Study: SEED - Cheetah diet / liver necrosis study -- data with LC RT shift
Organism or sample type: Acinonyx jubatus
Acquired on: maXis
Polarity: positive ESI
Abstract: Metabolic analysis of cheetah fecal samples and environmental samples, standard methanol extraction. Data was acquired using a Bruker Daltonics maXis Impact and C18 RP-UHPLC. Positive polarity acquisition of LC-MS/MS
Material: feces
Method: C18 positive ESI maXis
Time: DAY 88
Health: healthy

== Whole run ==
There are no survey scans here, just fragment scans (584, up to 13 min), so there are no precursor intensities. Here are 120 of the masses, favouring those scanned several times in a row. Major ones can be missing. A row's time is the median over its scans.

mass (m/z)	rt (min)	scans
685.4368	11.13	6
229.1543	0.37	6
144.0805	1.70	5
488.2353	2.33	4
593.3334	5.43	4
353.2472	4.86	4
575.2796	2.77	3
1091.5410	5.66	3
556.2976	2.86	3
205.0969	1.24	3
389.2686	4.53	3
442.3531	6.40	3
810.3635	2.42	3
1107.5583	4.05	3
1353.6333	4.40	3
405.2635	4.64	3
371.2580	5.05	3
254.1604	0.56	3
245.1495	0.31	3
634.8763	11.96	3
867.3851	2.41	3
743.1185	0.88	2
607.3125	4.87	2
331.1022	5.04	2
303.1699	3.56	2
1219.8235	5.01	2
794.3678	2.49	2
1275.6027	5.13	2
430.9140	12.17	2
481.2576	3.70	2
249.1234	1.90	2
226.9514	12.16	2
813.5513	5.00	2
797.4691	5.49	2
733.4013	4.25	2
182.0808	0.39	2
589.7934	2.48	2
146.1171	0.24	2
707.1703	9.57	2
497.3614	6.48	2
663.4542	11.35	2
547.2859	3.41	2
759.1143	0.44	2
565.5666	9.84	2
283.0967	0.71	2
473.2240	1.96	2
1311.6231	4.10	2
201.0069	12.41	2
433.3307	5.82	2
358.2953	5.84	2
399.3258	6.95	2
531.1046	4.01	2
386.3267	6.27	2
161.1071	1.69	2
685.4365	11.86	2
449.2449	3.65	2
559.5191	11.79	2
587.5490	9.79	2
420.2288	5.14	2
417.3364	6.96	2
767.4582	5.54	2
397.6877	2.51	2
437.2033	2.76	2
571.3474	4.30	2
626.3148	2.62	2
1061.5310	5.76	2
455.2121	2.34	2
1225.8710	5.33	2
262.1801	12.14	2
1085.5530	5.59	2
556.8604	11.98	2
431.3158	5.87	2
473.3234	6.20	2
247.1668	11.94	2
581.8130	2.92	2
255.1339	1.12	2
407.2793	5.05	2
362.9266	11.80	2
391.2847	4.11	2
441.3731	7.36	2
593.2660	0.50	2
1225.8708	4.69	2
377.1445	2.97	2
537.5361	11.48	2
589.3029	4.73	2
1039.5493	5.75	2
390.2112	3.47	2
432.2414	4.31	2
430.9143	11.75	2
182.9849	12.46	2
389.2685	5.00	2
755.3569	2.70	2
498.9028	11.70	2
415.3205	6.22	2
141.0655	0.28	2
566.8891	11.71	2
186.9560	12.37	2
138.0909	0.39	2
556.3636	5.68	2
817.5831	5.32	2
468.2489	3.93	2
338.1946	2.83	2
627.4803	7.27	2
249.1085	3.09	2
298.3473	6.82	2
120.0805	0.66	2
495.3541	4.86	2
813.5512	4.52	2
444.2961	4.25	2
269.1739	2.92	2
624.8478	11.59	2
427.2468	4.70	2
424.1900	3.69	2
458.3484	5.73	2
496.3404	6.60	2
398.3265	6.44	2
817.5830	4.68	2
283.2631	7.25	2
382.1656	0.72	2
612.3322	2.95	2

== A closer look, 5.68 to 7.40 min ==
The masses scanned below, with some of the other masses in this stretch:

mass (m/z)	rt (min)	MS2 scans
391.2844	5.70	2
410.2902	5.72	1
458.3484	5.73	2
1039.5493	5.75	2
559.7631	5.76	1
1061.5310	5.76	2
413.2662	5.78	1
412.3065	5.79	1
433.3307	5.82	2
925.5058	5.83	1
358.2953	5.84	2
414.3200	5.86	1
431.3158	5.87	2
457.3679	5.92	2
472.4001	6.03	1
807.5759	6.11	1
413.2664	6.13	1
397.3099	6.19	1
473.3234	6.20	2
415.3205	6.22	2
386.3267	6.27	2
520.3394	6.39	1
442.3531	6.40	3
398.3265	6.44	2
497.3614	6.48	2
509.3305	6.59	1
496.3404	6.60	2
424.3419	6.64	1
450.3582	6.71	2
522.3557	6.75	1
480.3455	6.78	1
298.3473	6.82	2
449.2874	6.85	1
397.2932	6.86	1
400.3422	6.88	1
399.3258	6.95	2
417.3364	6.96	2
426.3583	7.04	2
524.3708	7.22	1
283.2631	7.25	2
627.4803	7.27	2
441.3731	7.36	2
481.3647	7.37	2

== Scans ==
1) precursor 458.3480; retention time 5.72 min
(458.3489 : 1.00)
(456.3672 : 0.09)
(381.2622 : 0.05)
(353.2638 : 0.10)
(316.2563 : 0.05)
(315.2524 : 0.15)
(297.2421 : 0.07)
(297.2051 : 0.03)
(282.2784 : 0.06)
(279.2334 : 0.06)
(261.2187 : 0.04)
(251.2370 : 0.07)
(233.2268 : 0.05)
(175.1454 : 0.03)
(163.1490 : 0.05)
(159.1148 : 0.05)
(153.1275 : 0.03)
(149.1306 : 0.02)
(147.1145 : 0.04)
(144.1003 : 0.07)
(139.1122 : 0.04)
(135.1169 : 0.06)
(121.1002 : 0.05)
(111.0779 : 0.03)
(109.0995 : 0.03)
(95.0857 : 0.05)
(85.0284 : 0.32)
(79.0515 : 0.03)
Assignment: acylcarnitine; CAR 18:1;O2; C25H47NO6; [M+H]+.
Peak formulas, by exact mass:
  85.0284 = C4H5O2+
  95.0857 = C7H11+
  121.1002 = C9H13+
  135.1169 = C10H15+
  139.1122 = C9H15O+
  153.1275 = C10H17O+
  233.2268 = C17H29+
  251.2370 = C17H31O+
  282.2784 = C18H36NO+
  297.2051 = C17H29O4+
  297.2421 = C18H33O3+
  315.2524 = C18H35O4+
  381.2622 = C22H37O5+
  458.3489 = precursor

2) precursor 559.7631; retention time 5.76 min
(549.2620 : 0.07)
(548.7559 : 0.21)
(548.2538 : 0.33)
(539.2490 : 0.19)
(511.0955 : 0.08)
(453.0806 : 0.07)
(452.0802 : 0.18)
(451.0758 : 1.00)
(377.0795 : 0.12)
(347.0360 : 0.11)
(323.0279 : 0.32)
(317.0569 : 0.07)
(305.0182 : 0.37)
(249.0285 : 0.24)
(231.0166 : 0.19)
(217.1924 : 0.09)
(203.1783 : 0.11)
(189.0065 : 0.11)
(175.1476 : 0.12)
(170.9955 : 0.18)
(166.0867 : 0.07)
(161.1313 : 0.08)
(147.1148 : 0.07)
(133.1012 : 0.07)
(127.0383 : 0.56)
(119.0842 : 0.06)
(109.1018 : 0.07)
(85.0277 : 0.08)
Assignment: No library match. No confident formula. By mass alone: 161.1313 C12H17+, 133.1012 C10H13+, 85.0277 C4H5O2+.

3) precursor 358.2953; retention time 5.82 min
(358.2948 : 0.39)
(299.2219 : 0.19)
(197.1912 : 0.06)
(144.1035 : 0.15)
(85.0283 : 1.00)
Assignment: The ion is C20H40NO4+. Likely class: Fatty Acyls.
Peak formulas, by exact mass:
  85.0283 = C4H5O2+
  299.2219 = C17H31O4+ loss of C3H9N
  358.2948 = precursor

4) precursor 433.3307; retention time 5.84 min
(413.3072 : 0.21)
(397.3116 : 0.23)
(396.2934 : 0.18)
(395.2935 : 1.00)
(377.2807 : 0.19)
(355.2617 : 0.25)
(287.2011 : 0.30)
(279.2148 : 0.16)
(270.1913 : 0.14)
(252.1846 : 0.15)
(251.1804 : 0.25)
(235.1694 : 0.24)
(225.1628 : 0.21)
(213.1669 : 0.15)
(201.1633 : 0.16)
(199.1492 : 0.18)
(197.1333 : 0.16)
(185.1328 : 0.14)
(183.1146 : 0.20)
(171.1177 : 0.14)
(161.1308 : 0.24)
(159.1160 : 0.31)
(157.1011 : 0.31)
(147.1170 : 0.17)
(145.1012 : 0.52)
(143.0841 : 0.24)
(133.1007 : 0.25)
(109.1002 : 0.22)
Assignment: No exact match. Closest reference: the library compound, CC(CCCC(C)C1CCC2C3C(O)CC4CC(O)C(O)CC4(C)C3CC(O)C12C)C(=O)O ([M+H-2H2O]+ 431.3156), shifted by +2.0157 (+H2). (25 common, 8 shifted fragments) That gives C27H45O4+. The scaffold is a hypothesis.
Peak formulas, by exact mass:
  109.1002 = C8H13+
  133.1007 = C10H13+
  145.1012 = C11H13+
  147.1170 = C11H15+
  157.1011 = C12H13+
  159.1160 = C12H15+
  185.1328 = C14H17+
  201.1633 = C15H21+
  225.1628 = C17H21+
  287.2011 = C19H27O2+
  355.2617 = C24H35O2+

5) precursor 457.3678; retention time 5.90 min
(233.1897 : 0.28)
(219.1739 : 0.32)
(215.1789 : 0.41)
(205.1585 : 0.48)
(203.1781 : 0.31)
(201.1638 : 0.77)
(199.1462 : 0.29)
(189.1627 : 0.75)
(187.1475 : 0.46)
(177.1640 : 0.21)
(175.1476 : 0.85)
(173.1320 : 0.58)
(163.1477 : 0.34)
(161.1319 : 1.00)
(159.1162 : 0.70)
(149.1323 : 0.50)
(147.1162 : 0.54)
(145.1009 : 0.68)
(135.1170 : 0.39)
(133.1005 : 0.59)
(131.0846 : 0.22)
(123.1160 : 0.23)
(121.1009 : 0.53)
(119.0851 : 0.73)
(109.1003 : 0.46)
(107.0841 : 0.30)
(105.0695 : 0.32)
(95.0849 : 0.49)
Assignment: C30H49O3+; most likely C30H48O3 as [M+H]+. No structure assigned. Likely class: Prenol lipids.
Peak formulas, by exact mass:
  95.0849 = C7H11+
  105.0695 = C8H9+
  109.1003 = C8H13+
  119.0851 = C9H11+
  121.1009 = C9H13+
  123.1160 = C9H15+
  131.0846 = C10H11+
  133.1005 = C10H13+
  135.1170 = C10H15+
  145.1009 = C11H13+
  147.1162 = C11H15+
  149.1323 = C11H17+
  159.1162 = C12H15+
  161.1319 = C12H17+
  163.1477 = C12H19+
  173.1320 = C13H17+
  175.1476 = C13H19+
  177.1640 = C13H21+
  187.1475 = C14H19+
  189.1627 = C14H21+
  201.1638 = C15H21+
  203.1781 = C15H23+
  205.1585 = C14H21O+
  215.1789 = C16H23+
  219.1739 = C15H23O+
  233.1897 = C16H25O+

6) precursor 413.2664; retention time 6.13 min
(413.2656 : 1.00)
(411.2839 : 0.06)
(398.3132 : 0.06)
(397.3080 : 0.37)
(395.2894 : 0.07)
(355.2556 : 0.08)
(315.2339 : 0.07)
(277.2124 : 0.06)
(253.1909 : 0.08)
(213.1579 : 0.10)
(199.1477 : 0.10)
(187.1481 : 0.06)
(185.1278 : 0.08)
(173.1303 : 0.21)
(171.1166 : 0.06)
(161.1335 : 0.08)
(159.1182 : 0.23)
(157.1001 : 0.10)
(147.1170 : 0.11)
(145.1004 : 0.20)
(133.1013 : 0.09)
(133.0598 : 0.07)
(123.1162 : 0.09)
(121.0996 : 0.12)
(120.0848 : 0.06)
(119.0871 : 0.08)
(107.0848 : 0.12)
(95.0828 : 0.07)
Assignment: The ion is C24H38NaO4+. This scan alone may not settle the call.

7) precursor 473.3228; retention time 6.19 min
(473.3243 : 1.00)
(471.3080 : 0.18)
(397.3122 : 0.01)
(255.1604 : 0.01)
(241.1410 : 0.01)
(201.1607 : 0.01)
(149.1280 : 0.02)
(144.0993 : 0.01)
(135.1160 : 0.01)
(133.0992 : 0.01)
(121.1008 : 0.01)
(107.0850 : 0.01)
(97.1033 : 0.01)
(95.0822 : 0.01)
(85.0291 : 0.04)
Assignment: Ion formula probably C27H46NaO5+. This scan alone may not settle the call.

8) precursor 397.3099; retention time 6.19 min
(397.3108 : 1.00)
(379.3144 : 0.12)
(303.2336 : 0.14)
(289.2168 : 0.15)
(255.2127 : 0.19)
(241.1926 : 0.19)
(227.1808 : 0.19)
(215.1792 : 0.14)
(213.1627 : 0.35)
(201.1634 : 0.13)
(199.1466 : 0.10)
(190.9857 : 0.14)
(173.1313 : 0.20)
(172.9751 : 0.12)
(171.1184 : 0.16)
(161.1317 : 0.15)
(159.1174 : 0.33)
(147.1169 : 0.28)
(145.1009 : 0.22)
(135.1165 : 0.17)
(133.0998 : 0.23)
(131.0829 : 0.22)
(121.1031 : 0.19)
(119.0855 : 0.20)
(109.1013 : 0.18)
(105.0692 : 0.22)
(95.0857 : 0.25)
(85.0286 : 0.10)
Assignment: C27H41O2+; most likely C27H44O4 as [M+H-2H2O]+. No structure assigned. Likely class: Steroids and steroid derivatives.
Peak formulas, by exact mass:
  85.0286 = C4H5O2+
  95.0857 = C7H11+
  105.0692 = C8H9+
  109.1013 = C8H13+
  119.0855 = C9H11+
  135.1165 = C10H15+
  145.1009 = C11H13+
  147.1169 = C11H15+
  159.1174 = C12H15+
  161.1317 = C12H17+
  173.1313 = C13H17+
  201.1634 = C15H21+
  213.1627 = C16H21+
  215.1792 = C16H23+
  289.2168 = C19H29O2+
  397.3108 = precursor

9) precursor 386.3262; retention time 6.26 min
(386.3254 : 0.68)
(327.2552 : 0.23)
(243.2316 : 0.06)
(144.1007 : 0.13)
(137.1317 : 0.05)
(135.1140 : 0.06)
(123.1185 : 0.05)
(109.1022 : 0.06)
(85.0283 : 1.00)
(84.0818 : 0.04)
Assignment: The ion is C22H44NO4+. Likely class: Fatty Acyls. This scan alone may not settle the call.
Peak formulas, by exact mass:
  85.0283 = C4H5O2+
  137.1317 = C10H17+
  144.1007 = C7H14NO2+
  243.2316 = C15H31O2+
  386.3254 = precursor

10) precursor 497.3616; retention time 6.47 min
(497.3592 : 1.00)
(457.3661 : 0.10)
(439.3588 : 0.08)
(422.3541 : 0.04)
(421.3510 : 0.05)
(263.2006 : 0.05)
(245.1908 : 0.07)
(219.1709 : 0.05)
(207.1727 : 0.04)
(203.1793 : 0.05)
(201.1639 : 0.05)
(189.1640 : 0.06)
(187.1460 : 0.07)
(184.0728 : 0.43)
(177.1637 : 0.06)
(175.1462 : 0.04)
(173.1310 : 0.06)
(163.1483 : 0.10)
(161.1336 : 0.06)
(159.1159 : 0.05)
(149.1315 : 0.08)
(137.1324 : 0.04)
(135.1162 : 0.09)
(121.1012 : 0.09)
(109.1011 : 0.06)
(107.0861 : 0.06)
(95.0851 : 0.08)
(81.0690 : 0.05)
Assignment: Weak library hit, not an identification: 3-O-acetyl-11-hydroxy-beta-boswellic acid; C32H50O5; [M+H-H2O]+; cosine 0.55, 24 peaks. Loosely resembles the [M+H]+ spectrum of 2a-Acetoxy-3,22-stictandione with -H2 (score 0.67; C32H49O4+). No confident formula. By mass alone: 163.1483 C12H19+, 159.1159 C12H15+, 149.1315 C11H17+, 137.1324 C10H17+, 135.1162 C10H15+, 121.1012 C9H13+, 109.1011 C8H13+, 95.0851 C7H11+, 81.0690 C6H9+.

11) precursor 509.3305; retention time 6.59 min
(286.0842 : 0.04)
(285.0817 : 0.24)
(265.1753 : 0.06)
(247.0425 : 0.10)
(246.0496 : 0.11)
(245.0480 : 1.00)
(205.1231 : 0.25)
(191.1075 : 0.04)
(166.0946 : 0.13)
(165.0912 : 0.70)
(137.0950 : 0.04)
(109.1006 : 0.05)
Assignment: C29H49O5S+; most likely C29H48O5S as [M+H]+. No structure assigned.
Peak formulas, by exact mass:
  109.1006 = C8H13+
  137.0950 = C9H13O+
  165.0912 = C10H13O2+
  245.0480 = C10H13O5S+
  247.0425 = C13H11O3S+
Possible structures for C29H48O5S [M+H]+ (probability):
  Cc1c(C)c2c(c(C)c1OS(=O)(=O)O)CCC(C)(C=CCC(C)CCCC(C)CCCC(C)C)O2 (in silico), p=10%
  not listed, p=90%

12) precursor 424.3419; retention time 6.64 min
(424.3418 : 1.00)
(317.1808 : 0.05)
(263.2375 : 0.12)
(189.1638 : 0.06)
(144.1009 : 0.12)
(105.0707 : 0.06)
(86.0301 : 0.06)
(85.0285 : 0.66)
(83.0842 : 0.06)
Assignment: The ion is C25H46NO4+. Likely class: Fatty Acyls.
Peak formulas, by exact mass:
  85.0285 = C4H5O2+
  144.1009 = C7H14NO2+
  189.1638 = C14H21+
  263.2375 = C18H31O+
  424.3418 = precursor

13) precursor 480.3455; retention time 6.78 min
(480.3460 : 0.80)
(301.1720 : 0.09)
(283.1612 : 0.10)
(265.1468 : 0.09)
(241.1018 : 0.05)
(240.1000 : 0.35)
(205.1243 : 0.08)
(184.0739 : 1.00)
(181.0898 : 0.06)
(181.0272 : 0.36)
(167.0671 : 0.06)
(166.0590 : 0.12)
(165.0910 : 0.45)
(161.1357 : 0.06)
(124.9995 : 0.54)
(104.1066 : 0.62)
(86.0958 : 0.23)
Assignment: C24H51NO6P+; most likely C24H50NO6P as [M+H]+. No structure assigned. Likely class: Glycerophospholipids.
Peak formulas, by exact mass:
  86.0958 = C5H12N+
  104.1066 = C5H14NO+
  124.9995 = C2H6O4P+
  165.0910 = C10H13O2+
  240.1000 = C8H19NO5P+
  480.3460 = precursor

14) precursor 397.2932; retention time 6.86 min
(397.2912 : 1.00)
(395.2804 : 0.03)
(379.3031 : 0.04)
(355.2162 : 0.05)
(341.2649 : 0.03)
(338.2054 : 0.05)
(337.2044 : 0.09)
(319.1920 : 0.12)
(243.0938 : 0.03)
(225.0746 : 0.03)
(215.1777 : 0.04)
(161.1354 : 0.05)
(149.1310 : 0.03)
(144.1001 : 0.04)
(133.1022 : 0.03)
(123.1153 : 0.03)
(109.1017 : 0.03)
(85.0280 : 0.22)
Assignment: Ion formula probably C21H42NaO5+. This ion alone may not settle the call.

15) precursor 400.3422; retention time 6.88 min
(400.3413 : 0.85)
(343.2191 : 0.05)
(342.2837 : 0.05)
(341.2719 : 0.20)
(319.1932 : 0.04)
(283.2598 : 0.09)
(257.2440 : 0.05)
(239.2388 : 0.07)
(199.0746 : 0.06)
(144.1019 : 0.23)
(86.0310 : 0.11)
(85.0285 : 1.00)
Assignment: The ion is C23H46NO4+. Likely class: Fatty Acyls. This scan alone may not settle the call.
Peak formulas, by exact mass:
  85.0285 = C4H5O2+
  144.1019 = C7H14NO2+
  400.3413 = precursor

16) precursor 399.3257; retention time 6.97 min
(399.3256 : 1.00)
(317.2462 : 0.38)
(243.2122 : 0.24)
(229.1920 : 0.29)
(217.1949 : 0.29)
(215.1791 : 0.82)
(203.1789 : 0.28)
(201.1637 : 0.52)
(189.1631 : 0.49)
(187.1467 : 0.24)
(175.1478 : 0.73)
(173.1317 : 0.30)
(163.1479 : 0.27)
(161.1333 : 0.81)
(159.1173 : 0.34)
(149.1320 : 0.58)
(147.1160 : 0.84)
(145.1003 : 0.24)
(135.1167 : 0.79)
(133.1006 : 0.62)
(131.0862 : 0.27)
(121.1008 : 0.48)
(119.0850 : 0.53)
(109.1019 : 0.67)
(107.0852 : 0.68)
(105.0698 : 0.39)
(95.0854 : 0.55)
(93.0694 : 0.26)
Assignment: C27H43O2+; most likely C27H46O4 as [M+H-2H2O]+. No structure assigned. Likely class: Steroids and steroid derivatives.
Peak formulas, by exact mass:
  93.0694 = C7H9+
  95.0854 = C7H11+
  105.0698 = C8H9+
  107.0852 = C8H11+
  109.1019 = C8H13+
  119.0850 = C9H11+
  121.1008 = C9H13+
  133.1006 = C10H13+
  135.1167 = C10H15+
  145.1003 = C11H13+
  147.1160 = C11H15+
  149.1320 = C11H17+
  159.1173 = C12H15+
  163.1479 = C12H19+
  173.1317 = C13H17+
  175.1478 = C13H19+
  187.1467 = C14H19+
  189.1631 = C14H21+
  201.1637 = C15H21+
  203.1789 = C15H23+
  215.1791 = C16H23+
  217.1949 = C16H25+
  317.2462 = C21H33O2+ loss of C6H10
  399.3256 = precursor
Possible structures (probability):
  3beta,7beta-Dihydroxy-5beta-cholestan-26-oic acid, CC(CCCC(C)C1CCC2C3C(O)CC4CC(O)CCC4(C)C3CCC12C)C(=O)O as [M+H-2H2O]+, p=21%
  3-hydroxy-5-cholestenoic acid, CC(CCCC(C)C1CCC2C3CC=C4CC(O)CCC4(C)C3CCC12C)C(=O)O as [M+H-H2O]+, p=20%
  not listed, p=59%

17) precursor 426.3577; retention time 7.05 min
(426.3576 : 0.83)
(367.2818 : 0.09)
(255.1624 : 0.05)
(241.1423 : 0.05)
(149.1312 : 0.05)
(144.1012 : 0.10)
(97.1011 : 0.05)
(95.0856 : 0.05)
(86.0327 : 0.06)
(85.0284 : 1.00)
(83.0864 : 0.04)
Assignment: CAR 18:1, C25H47NO4, [M+H]+ (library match). Compound class: acylcarnitine.
Peak formulas, by exact mass:
  85.0284 = C4H5O2+
  95.0856 = C7H11+
  144.1012 = C7H14NO2+
  241.1423 = C13H21O4+
  367.2818 = C22H39O4+ loss of C3H9N
  426.3576 = precursor

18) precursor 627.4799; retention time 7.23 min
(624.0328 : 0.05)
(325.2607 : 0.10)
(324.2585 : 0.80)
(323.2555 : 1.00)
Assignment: The ion is C34H68NaO8+. This scan alone may not settle the call.
Peak formulas, by exact mass:
  323.2555 = C18H36NaO3+

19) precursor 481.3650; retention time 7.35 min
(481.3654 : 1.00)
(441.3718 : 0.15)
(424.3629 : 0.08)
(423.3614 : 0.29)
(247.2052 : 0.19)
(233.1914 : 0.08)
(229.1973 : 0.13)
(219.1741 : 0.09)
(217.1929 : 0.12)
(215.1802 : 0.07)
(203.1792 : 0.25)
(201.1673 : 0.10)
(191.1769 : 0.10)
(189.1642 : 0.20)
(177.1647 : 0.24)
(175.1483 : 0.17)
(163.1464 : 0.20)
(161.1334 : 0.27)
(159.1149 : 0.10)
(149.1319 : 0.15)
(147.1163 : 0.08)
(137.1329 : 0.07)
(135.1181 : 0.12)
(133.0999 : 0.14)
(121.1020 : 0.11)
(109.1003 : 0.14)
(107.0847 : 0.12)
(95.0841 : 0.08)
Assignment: Ion formula probably C30H50NaO3+.
Peak formulas, by exact mass:
  107.0847 = C8H11+
  109.1003 = C8H13+
  137.1329 = C10H17+
  147.1163 = C11H15+
  149.1319 = C11H17+
  175.1483 = C13H19+
  189.1642 = C14H21+
  203.1792 = C15H23+
  219.1741 = C15H23O+
  247.2052 = C17H27O+
  423.3614 = C30H47O+
  441.3718 = C30H49O2+ loss of HNaO
  481.3654 = precursor

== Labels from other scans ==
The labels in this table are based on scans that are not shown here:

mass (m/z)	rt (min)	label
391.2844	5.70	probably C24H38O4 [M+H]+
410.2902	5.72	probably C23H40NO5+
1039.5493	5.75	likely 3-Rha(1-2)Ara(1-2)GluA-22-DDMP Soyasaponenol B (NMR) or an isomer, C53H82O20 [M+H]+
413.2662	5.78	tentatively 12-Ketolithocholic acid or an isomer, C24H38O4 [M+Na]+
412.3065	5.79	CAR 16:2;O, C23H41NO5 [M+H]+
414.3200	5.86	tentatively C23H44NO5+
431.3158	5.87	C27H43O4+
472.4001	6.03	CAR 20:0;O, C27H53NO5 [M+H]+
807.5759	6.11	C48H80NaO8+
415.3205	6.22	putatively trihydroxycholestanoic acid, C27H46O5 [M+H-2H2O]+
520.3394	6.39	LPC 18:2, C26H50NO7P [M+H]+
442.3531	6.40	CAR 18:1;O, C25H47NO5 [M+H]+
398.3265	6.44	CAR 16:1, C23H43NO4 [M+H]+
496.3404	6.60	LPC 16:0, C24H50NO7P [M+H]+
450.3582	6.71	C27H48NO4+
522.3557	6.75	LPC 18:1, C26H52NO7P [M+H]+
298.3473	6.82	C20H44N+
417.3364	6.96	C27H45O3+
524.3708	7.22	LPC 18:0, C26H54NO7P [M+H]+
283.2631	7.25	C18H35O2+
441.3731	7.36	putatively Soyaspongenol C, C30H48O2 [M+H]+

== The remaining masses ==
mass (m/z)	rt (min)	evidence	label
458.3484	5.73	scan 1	CAR 18:1;O2, C25H47NO6 [M+H]+
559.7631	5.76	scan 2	no label
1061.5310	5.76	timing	probably [M+Na]+ of the molecule that gives 1039.5493 (C53H82O20)
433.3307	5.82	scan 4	C27H45O4+
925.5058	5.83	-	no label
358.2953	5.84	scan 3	C20H40NO4+
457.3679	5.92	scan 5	probably C30H48O3 [M+H]+
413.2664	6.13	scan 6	probably C24H38NaO4+
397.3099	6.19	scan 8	probably C27H44O4 [M+H-2H2O]+
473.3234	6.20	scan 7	tentatively C27H46NaO5+
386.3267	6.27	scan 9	probably C22H44NO4+
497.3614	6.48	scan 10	no label
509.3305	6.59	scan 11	probably C29H48O5S [M+H]+
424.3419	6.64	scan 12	C25H46NO4+
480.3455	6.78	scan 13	probably C24H50NO6P [M+H]+
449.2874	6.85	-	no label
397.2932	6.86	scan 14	tentatively C21H42NaO5+
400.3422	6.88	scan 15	probably C23H46NO4+
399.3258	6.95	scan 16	probably C27H46O4 [M+H-2H2O]+
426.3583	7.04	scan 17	putatively CAR 18:1, C25H47NO4 [M+H]+
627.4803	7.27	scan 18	probably C34H68NaO8+
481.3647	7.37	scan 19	tentatively C30H50NaO3+

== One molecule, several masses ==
- At 5.75 min, 2 masses probably come from one molecule, likely 3-Rha(1-2)Ara(1-2)GluA-22-DDMP Soyasaponenol B (NMR) or an isomer (C53H82O20): 1039.5493 [M+H]+ and 1061.5310 [M+Na]+.